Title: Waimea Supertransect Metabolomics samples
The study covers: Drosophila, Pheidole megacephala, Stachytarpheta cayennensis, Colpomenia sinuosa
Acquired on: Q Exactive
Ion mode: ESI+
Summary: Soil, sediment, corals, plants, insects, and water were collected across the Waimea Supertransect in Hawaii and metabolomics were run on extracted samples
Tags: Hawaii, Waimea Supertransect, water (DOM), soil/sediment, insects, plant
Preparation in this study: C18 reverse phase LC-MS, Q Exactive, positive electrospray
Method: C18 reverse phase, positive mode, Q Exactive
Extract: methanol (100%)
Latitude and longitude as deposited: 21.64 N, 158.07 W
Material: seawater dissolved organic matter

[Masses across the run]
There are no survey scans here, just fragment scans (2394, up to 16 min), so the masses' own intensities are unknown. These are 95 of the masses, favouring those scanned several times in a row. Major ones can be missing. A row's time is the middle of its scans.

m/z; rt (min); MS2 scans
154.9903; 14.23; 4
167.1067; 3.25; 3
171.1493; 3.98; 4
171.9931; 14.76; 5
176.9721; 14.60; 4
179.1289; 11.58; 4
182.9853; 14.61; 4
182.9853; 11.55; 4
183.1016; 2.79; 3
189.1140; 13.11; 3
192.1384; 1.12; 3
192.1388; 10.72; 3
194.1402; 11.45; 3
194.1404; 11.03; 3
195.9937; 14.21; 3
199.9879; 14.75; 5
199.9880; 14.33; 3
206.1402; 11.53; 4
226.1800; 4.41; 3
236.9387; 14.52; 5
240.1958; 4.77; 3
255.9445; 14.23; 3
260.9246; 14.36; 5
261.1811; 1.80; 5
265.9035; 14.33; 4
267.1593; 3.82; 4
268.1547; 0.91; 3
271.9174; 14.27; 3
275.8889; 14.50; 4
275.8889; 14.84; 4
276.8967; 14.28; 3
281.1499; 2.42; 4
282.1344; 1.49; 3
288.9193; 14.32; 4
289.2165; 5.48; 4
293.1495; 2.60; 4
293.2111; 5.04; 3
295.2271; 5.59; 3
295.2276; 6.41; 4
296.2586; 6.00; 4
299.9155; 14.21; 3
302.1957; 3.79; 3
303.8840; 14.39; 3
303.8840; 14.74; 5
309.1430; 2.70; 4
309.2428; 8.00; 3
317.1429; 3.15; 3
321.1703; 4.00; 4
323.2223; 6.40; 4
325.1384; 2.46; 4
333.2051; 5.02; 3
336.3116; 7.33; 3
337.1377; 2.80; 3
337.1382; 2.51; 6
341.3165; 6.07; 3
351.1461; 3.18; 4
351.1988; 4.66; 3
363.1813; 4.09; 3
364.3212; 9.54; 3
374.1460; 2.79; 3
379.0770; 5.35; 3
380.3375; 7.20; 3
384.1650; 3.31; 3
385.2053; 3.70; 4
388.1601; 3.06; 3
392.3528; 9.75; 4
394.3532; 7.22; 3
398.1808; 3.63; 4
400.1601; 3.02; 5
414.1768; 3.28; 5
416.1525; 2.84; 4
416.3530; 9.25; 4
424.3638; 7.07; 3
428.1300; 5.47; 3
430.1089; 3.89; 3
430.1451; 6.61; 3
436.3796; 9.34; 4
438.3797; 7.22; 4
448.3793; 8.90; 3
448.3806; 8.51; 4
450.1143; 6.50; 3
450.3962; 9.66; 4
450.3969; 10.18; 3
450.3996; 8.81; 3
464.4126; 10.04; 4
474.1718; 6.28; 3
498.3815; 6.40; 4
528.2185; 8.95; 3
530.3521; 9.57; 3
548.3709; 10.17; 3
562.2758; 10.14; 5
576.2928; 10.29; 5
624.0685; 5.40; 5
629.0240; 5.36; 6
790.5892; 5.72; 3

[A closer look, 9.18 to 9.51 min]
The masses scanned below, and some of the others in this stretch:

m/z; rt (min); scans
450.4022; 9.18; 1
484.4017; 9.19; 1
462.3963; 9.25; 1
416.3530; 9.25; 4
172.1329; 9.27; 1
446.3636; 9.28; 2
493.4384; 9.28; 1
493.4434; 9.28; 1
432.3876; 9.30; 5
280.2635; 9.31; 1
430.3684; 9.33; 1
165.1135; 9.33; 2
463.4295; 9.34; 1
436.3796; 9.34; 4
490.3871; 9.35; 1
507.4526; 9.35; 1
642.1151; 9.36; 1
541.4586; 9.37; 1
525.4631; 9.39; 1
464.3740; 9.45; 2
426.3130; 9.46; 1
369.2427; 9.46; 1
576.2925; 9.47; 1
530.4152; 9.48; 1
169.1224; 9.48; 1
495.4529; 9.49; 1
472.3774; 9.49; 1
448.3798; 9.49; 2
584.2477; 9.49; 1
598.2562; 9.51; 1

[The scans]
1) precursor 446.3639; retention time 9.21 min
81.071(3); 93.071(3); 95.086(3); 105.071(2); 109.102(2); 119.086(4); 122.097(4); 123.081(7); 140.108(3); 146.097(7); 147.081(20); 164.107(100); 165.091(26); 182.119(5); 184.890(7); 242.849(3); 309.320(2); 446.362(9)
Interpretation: Composition C28H48NO3+; not identified further. Confidence 0.99.
Peak assignments:
119.086 = C9H11+
123.081 = C8H11O+
146.097 = C10H12N+
147.081 = C10H11O+
164.107 = C10H14NO+
165.091 = C10H13O2+
182.119 = C10H16NO2+
446.362 = C28H48NO3+ precursor

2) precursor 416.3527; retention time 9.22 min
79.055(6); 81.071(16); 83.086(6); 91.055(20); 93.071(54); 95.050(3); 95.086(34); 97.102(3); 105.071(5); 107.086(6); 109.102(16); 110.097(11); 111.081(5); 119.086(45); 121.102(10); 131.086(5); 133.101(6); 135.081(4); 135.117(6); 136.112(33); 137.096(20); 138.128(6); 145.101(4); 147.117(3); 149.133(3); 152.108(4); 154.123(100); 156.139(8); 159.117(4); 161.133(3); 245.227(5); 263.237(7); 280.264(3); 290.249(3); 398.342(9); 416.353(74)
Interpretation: Composition C27H46NO2+; not identified further. Confidence 1.00.
Peak assignments:
79.055 = C6H7+
81.071 = C6H9+
83.086 = C6H11+
91.055 = C7H7+
93.071 = C7H9+
95.086 = C7H11+
105.071 = C8H9+
107.086 = C8H11+
109.102 = C8H13+
110.097 = C7H12N+
111.081 = C7H11O+
119.086 = C9H11+
121.102 = C9H13+
131.086 = C10H11+
133.101 = C10H13+
135.117 = C10H15+
136.112 = C9H14N+
137.096 = C9H13O+
138.128 = C9H16N+
145.101 = C11H13+
152.108 = C9H14NO+
154.123 = C9H16NO+
156.139 = C9H18NO+
159.117 = C12H15+
245.227 = C18H29+ loss of C9H17NO2
263.237 = C18H31O+ loss of C9H15NO
398.342 = C27H44NO+ loss of H2O
416.353 = C27H46NO2+ precursor

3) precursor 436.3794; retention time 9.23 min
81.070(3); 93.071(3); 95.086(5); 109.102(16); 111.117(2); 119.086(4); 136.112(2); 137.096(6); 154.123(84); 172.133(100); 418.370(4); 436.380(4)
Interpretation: Level 3: related to FA 18:1 amide of gamma-aminobutyric acid, with +C5H8 (+68.0626 Da). So [M+H]+ of C27H49NO3. The link is tentative.
Peak assignments:
81.070 = C6H9+
93.071 = C7H9+
95.086 = C7H11+
109.102 = C8H13+
111.117 = C8H15+
154.123 = C9H16NO+
172.133 = C9H18NO2+
436.380 = C27H50NO3+ precursor

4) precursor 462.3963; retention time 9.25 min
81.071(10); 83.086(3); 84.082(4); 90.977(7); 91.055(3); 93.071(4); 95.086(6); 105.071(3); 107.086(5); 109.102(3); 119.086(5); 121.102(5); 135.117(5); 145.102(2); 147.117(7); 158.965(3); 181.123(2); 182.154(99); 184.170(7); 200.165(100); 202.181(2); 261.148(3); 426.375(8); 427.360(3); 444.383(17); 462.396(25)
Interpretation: Composition C29H52NO3+; not identified further. Confidence 0.95.
Peak assignments:
81.071 = C6H9+
93.071 = C7H9+
95.086 = C7H11+
107.086 = C8H11+
119.086 = C9H11+
121.102 = C9H13+
135.117 = C10H15+
147.117 = C11H15+
182.154 = C11H20NO+
184.170 = C11H22NO+
200.165 = C11H22NO2+
426.375 = C29H48NO+ loss of 2 H2O
462.396 = C29H52NO3+ precursor

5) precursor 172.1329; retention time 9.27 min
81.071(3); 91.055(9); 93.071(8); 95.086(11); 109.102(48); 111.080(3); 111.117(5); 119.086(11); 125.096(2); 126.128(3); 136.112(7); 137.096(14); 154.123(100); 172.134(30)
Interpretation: gabapentin, C9H17NO2, [M+H]+, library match (level 2). SMILES NCC1(CC(=O)O)CCCCC1 Isomers are not excluded. Compound class: Organic acids and derivatives / Carboxylic acids and derivatives.
Peak assignments:
81.071 = C6H9+ loss of C3H9NO2
91.055 = C7H7+
93.071 = C7H9+
95.086 = C7H11+ loss of C2H7NO2
109.102 = C8H13+ loss of CH5NO2
119.086 = C9H11+ loss of 2 H2O + NH3
126.128 = C8H16N+ loss of CH2O2
136.112 = C9H14N+ loss of 2 H2O
137.096 = C9H13O+ loss of H2O + NH3
154.123 = C9H16NO+ loss of H2O
172.134 = C9H18NO2+ precursor

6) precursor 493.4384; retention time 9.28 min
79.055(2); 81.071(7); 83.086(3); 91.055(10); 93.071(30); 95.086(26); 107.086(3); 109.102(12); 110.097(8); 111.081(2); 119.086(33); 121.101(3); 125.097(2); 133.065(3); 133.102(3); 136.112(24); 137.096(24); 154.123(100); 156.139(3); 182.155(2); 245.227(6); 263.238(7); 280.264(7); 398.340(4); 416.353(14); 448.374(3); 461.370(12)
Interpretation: Fragments with one fitting formula: 136.112 C9H14N+, 119.086 C9H11+, 110.097 C7H12N+, 109.102 C8H13+, 95.086 C7H11+, 93.071 C7H9+, 91.055 C7H7+, 81.071 C6H9+. Ranked ion formulas (unconfirmed): C30H57N2O3+ 0.23.

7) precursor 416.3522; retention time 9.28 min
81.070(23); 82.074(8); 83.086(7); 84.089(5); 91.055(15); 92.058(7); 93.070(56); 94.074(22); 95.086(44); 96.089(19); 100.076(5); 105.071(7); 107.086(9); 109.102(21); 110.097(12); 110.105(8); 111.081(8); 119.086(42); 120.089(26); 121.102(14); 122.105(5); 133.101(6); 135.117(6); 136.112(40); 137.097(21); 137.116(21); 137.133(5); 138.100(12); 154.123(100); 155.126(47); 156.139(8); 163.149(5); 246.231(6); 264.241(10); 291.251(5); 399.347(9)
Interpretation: Composition C27H46NO2+; not identified further. Confidence 1.00.
Peak assignments:
81.070 = C6H9+
83.086 = C6H11+
91.055 = C7H7+
93.070 = C7H9+
95.086 = C7H11+
100.076 = C5H10NO+
105.071 = C8H9+
107.086 = C8H11+
109.102 = C8H13+
110.097 = C7H12N+
111.081 = C7H11O+
119.086 = C9H11+
121.102 = C9H13+
133.101 = C10H13+
135.117 = C10H15+
136.112 = C9H14N+
137.097 = C9H13O+
137.133 = C10H17+
154.123 = C9H16NO+
156.139 = C9H18NO+
163.149 = C12H19+

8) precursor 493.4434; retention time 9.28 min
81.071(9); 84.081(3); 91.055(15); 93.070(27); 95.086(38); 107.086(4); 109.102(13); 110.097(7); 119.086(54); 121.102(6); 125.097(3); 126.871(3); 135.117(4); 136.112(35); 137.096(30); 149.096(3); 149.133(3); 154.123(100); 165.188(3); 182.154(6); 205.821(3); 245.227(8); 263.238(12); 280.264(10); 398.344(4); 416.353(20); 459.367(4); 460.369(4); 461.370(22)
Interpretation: Fragments with one fitting formula: 136.112 C9H14N+, 121.102 C9H13+, 119.086 C9H11+, 110.097 C7H12N+, 109.102 C8H13+, 95.086 C7H11+, 93.070 C7H9+, 91.055 C7H7+, 81.071 C6H9+.

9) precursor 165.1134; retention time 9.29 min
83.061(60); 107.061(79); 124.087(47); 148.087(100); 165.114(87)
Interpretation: Composition C8H13N4+; not identified further. Confidence 1.00.
Peak assignments:
83.061 = C4H7N2+ loss of C4H6N2
107.061 = C6H7N2+ loss of C2H6N2
124.087 = C6H10N3+ loss of C2H3N
148.087 = C8H10N3+ loss of NH3
165.114 = C8H13N4+ precursor

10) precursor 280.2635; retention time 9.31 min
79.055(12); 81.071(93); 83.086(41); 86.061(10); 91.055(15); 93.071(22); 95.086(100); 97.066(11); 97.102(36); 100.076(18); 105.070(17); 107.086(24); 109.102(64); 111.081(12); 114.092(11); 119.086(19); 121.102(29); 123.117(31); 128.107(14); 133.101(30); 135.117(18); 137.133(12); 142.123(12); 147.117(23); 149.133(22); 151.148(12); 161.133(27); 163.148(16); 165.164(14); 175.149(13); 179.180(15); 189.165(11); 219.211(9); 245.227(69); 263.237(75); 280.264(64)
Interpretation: Composition C18H34NO+; not identified further. Confidence 0.99. Likely class: Fatty Acyls.
Peak assignments:
79.055 = C6H7+
81.071 = C6H9+ loss of C12H25NO
83.086 = C6H11+ loss of C12H23NO
86.061 = C4H8NO+ loss of C14H26
91.055 = C7H7+
93.071 = C7H9+ loss of C11H25NO
95.086 = C7H11+ loss of C11H23NO
97.066 = C6H9O+ loss of C12H25N
97.102 = C7H13+ loss of C11H21NO
100.076 = C5H10NO+ loss of C13H24
105.070 = C8H9+
107.086 = C8H11+ loss of C10H23NO
109.102 = C8H13+ loss of C10H21NO
111.081 = C7H11O+ loss of C11H23N
114.092 = C6H12NO+ loss of C12H22
119.086 = C9H11+
121.102 = C9H13+ loss of C9H21NO
123.117 = C9H15+ loss of C9H19NO
128.107 = C7H14NO+ loss of C11H20
133.101 = C10H13+
135.117 = C10H15+ loss of C8H19NO
137.133 = C10H17+ loss of C8H17NO
142.123 = C8H16NO+ loss of C10H18
147.117 = C11H15+
149.133 = C11H17+ loss of C7H17NO
151.148 = C11H19+ loss of C7H15NO
165.164 = C12H21+ loss of C6H13NO
179.180 = C13H23+ loss of C5H11NO
219.211 = C16H27+ loss of C2H7NO
245.227 = C18H29+ loss of H2O + NH3
263.237 = C18H31O+ loss of NH3
280.264 = C18H34NO+ precursor

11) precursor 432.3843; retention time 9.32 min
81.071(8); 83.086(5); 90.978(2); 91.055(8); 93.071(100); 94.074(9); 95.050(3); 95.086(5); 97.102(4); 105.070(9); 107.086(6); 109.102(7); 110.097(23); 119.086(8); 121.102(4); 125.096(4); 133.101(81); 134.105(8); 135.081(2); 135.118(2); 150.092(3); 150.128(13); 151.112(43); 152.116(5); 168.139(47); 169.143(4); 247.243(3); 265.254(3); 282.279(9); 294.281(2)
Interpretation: C28H50NO2+; most likely C28H49NO2 as [M+H]+. No structure assigned. Confidence 0.76.
Peak assignments:
81.071 = C6H9+
83.086 = C6H11+
91.055 = C7H7+
93.071 = C7H9+
95.086 = C7H11+
97.102 = C7H13+
105.070 = C8H9+
107.086 = C8H11+
109.102 = C8H13+
110.097 = C7H12N+
119.086 = C9H11+
133.101 = C10H13+
150.128 = C10H16N+
151.112 = C10H15O+
168.139 = C10H18NO+
282.279 = C18H36NO+ loss of C10H14O

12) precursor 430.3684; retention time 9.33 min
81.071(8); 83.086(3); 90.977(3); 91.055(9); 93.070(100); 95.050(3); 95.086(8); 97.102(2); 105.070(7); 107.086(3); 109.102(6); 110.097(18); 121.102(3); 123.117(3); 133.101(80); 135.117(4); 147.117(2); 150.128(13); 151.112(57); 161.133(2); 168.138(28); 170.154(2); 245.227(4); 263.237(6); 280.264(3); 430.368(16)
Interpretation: Composition C28H48NO2+; not identified further. Confidence 1.00.
Peak assignments:
81.071 = C6H9+
91.055 = C7H7+
93.070 = C7H9+
95.086 = C7H11+
105.070 = C8H9+
109.102 = C8H13+
110.097 = C7H12N+
133.101 = C10H13+
150.128 = C10H16N+
151.112 = C10H15O+
168.138 = C10H18NO+
245.227 = C18H29+ loss of C10H19NO2
263.237 = C18H31O+ loss of C10H17NO
430.368 = C28H48NO2+ precursor

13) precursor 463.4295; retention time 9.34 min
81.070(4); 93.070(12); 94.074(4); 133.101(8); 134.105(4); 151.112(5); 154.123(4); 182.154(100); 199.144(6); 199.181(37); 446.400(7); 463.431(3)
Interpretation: Fragments with one fitting formula: 133.101 C10H13+, 93.070 C7H9+.

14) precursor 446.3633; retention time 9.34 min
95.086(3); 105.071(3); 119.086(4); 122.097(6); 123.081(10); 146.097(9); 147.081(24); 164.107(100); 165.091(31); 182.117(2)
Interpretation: Composition C28H48NO3+; not identified further. Confidence 0.99.
Peak assignments:
119.086 = C9H11+
122.097 = C8H12N+
123.081 = C8H11O+
146.097 = C10H12N+
147.081 = C10H11O+
164.107 = C10H14NO+
165.091 = C10H13O2+

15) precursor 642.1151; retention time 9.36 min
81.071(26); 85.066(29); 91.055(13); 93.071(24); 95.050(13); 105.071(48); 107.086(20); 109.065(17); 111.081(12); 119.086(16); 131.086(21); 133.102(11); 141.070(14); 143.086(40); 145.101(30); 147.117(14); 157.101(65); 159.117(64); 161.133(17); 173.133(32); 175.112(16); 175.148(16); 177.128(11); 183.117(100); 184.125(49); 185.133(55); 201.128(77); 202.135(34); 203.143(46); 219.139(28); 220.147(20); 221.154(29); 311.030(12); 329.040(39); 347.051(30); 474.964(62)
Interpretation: Fragments with one fitting formula: 173.133 C13H17+, 161.133 C12H17+, 159.117 C12H15+, 157.101 C12H13+, 147.117 C11H15+, 145.101 C11H13+, 143.086 C11H11+, 141.070 C11H9+, 133.102 C10H13+, 131.086 C10H11+, 119.086 C9H11+, 111.081 C7H11O+, 109.065 C7H9O+, 107.086 C8H11+, 105.071 C8H9+, 95.050 C6H7O+, 93.071 C7H9+, 91.055 C7H7+, 85.066 C5H9O+, 81.071 C6H9+.

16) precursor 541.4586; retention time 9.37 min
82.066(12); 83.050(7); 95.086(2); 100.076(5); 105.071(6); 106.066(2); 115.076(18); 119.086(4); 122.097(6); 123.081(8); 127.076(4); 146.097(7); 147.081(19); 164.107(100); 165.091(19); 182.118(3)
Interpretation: Ranked ion formulas (unconfirmed): C31H61N2O5+ 0.80. If C31H61N2O5+: peaks explained: 165.091 C10H13O2+, 164.107 C10H14NO+, 147.081 C10H11O+, 146.097 C10H12N+, 123.081 C8H11O+, 122.097 C8H12N+, 115.076 C6H11O2+, 105.071 C8H9+, 100.076 C5H10NO+, 83.050 C5H7O+, 82.066 C5H8N+.

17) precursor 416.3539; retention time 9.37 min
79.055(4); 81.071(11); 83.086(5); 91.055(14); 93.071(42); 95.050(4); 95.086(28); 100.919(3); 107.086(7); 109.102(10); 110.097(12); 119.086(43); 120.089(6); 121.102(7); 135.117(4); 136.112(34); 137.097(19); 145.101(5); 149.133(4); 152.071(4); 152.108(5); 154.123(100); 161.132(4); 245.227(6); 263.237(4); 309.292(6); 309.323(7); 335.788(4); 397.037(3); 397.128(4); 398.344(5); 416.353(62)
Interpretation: Composition C27H46NO2+; not identified further. Confidence 1.00.
Peak assignments:
79.055 = C6H7+
81.071 = C6H9+
83.086 = C6H11+
91.055 = C7H7+
93.071 = C7H9+
95.050 = C6H7O+
95.086 = C7H11+
107.086 = C8H11+
109.102 = C8H13+
110.097 = C7H12N+
119.086 = C9H11+
121.102 = C9H13+
135.117 = C10H15+
136.112 = C9H14N+
137.097 = C9H13O+
145.101 = C11H13+
152.108 = C9H14NO+
154.123 = C9H16NO+
245.227 = C18H29+ loss of C9H17NO2
263.237 = C18H31O+ loss of C9H15NO
398.344 = C27H44NO+ loss of H2O
416.353 = C27H46NO2+ precursor

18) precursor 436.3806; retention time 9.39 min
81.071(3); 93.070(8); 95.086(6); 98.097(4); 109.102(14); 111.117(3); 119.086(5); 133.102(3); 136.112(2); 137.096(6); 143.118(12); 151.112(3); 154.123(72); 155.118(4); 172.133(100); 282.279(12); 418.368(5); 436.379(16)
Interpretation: C27H50NO3+; most likely C27H49NO3 as [M+H]+. No structure assigned. Confidence 0.91.
Peak assignments:
93.070 = C7H9+
95.086 = C7H11+
98.097 = C6H12N+
109.102 = C8H13+
119.086 = C9H11+
137.096 = C9H13O+
154.123 = C9H16NO+
172.133 = C9H18NO2+
282.279 = C18H36NO+ loss of C9H14O2
436.379 = C27H50NO3+ precursor

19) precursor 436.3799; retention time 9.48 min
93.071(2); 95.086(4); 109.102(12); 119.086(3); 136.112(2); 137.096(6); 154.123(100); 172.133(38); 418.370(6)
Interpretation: Level 3: related to FA 18:1 amide of gamma-aminobutyric acid, with +C5H8 (+68.0626 Da). Ion C27H50NO3+, neutral C27H49NO3. The link is tentative.
Peak assignments:
93.071 = C7H9+
95.086 = C7H11+
109.102 = C8H13+
137.096 = C9H13O+
154.123 = C9H16NO+
172.133 = C9H18NO2+

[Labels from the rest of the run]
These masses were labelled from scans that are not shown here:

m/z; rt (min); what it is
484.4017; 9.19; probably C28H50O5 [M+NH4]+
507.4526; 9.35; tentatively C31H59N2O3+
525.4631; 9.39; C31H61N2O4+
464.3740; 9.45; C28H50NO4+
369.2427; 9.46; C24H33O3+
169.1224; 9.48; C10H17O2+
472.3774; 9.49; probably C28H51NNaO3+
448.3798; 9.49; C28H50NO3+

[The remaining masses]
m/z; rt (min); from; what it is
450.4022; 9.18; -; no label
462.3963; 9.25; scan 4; C29H52NO3+
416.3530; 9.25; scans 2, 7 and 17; C27H46NO2+
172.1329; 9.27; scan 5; putatively gabapentin, C9H17NO2 [M+H]+
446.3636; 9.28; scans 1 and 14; C28H48NO3+
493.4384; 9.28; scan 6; no label
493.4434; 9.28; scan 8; no label
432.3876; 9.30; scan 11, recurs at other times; probably C28H49NO2 [M+H]+ (perhaps background, or a peak's tail)
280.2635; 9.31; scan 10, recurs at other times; C18H34NO+ (perhaps background, or a peak's tail)
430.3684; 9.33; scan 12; C28H48NO2+
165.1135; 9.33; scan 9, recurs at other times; C8H13N4+ (perhaps background, or a peak's tail)
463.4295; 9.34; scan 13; no label
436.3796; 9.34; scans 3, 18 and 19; probably C27H49NO3 [M+H]+
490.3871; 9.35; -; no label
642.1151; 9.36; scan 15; no label
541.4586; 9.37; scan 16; no label
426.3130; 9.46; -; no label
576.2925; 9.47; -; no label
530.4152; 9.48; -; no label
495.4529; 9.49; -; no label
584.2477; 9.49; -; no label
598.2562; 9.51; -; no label